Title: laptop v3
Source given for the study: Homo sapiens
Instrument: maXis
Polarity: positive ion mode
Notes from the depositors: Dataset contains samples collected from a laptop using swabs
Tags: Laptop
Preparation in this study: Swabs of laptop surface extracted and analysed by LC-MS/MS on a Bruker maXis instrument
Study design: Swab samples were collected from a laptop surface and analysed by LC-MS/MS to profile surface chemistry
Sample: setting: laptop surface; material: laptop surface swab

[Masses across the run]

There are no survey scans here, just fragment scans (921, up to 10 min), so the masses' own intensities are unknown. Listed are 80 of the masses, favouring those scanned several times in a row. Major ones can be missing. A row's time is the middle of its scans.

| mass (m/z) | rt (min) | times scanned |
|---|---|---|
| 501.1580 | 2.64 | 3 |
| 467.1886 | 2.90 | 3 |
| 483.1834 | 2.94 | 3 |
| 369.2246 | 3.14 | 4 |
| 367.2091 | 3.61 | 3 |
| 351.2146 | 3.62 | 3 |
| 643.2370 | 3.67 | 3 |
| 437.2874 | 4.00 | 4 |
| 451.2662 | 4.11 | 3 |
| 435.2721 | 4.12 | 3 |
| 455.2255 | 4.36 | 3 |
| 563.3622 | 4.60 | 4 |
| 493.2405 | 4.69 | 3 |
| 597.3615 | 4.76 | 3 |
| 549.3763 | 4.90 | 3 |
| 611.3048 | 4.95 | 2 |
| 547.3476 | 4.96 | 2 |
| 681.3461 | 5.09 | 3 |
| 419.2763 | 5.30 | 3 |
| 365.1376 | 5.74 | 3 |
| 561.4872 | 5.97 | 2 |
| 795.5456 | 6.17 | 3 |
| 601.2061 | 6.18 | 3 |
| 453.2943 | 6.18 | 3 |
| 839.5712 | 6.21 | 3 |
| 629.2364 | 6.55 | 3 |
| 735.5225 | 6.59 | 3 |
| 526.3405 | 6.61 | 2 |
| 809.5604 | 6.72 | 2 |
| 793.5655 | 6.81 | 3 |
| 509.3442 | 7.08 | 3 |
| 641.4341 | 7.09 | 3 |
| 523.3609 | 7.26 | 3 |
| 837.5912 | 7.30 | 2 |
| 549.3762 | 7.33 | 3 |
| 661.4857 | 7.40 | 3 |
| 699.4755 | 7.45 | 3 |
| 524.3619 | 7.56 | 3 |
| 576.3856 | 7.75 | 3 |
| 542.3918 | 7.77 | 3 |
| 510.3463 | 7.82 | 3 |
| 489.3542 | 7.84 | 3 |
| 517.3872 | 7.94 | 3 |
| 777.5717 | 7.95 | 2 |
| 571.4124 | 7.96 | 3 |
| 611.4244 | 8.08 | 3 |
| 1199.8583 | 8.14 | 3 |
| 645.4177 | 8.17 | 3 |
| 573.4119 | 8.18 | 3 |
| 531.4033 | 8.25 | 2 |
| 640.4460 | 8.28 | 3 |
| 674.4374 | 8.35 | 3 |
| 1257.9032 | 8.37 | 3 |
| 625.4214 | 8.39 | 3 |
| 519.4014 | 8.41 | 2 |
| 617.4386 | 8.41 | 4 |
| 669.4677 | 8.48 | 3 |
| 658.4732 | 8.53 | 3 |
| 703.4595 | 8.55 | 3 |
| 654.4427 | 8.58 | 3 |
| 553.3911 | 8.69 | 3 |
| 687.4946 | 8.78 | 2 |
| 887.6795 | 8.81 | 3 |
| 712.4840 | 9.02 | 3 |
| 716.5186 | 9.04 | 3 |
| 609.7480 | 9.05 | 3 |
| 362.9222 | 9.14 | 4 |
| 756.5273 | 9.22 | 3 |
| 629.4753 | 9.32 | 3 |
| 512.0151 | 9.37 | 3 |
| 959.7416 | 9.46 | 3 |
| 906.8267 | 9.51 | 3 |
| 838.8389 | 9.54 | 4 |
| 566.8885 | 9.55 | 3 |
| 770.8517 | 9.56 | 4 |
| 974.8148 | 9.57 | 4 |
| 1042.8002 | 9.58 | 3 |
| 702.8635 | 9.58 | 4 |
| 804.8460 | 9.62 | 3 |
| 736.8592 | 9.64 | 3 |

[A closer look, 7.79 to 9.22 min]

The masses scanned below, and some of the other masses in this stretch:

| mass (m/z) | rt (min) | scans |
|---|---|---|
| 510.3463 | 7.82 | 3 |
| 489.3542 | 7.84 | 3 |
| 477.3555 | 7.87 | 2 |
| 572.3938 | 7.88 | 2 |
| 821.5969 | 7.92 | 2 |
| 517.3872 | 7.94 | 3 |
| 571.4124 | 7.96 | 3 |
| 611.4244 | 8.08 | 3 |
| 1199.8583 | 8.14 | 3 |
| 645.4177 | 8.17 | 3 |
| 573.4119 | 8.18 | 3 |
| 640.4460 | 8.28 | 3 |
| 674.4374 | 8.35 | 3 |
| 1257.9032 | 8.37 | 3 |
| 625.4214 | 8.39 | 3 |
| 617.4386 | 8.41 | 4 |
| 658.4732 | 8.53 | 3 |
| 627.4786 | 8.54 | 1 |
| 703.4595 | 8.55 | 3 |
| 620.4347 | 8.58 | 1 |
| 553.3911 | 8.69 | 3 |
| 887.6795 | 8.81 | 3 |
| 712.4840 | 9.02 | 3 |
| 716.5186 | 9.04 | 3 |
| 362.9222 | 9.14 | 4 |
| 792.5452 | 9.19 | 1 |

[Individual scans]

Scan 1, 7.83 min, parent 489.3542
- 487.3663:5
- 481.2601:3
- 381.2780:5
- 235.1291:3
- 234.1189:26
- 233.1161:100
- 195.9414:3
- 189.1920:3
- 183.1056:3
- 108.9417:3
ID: Tentative composition C30H49O5+. This scan alone may not settle the call.
Fragment ions:
- 233.1161: C14H17O3+

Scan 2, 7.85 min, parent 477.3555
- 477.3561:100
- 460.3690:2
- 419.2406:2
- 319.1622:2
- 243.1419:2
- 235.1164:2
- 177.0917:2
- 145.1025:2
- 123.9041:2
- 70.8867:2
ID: Tentative composition C29H49O5+. This scan alone may not settle the call.

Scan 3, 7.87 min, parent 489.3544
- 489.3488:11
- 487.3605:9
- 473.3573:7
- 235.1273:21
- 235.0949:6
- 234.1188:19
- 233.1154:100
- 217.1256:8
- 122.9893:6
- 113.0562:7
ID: Tentative composition C30H49O5+. This scan alone may not settle the call.

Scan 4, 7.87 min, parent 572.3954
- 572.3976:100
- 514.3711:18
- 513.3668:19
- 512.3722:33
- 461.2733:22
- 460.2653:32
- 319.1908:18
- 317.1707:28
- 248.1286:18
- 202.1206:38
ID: Precursor loses C2H4O2 to 512.3722. Formula: undetermined. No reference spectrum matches.

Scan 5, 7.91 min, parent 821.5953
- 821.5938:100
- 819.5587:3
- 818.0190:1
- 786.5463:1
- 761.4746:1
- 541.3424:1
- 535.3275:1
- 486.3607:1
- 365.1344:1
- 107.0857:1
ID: By mass alone: 107.0857 C8H11+. Formula: undetermined. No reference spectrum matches.

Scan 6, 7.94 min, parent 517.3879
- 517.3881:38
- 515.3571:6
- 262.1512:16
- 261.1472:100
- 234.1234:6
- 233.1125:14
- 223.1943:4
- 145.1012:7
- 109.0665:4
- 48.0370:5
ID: Ion C30H54NaO5+, likely [M+Na]+ of C30H54O5; structure open. This scan alone may not settle the call.
Fragment ions:
- 517.3881: C30H54NaO5+ precursor
- 145.1012: C11H13+

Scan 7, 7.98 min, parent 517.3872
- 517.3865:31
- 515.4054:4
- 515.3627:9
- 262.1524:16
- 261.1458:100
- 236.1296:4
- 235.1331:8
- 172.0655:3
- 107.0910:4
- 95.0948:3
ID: Ion C30H54NaO5+, likely [M+Na]+ of C30H54O5; structure open. This scan alone may not settle the call.
Fragment ions:
- 517.3865: C30H54NaO5+ precursor
- 261.1458: C14H22NaO3+
- 235.1331: C14H19O3+

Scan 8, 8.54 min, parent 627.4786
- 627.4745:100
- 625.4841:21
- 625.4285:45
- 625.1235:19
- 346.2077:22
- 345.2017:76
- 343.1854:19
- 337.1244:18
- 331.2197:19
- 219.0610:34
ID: Formula: undetermined. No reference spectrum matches.

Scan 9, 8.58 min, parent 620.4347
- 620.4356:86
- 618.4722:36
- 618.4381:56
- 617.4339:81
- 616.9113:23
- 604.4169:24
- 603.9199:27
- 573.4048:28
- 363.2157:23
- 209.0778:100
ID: Formula: undetermined. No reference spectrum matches.

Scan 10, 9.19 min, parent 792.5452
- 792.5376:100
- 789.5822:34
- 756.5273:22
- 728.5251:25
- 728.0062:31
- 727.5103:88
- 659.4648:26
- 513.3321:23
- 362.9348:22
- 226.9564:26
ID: Precursor loses 2 H2O to 756.5273. Formula: undetermined. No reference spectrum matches.

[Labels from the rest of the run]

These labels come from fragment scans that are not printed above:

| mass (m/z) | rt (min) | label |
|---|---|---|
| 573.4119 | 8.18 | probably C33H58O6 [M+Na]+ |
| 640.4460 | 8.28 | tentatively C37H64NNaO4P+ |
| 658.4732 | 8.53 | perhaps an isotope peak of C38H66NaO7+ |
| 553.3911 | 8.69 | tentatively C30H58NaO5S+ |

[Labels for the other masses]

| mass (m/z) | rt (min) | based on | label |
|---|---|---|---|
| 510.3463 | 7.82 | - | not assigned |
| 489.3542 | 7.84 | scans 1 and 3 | tentatively C30H49O5+ |
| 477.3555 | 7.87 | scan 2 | tentatively C29H49O5+ |
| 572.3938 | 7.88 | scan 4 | not assigned |
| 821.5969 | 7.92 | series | probably a PEG-type polymer or detergent, in a series with steps of C2H4O |
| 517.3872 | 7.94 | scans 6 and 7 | probably C30H54O5 [M+Na]+ |
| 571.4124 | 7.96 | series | probably a PEG-type polymer or detergent, in a series with steps of C2H4O |
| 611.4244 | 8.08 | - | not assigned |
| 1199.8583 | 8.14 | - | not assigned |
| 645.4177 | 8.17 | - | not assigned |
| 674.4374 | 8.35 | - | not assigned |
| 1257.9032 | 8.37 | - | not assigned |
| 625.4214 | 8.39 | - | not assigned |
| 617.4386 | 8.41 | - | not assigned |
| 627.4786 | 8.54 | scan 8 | not assigned |
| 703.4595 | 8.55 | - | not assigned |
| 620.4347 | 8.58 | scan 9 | not assigned |
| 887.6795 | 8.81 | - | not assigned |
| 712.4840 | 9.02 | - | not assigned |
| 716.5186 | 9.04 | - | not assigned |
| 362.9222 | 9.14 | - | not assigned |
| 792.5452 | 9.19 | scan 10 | not assigned |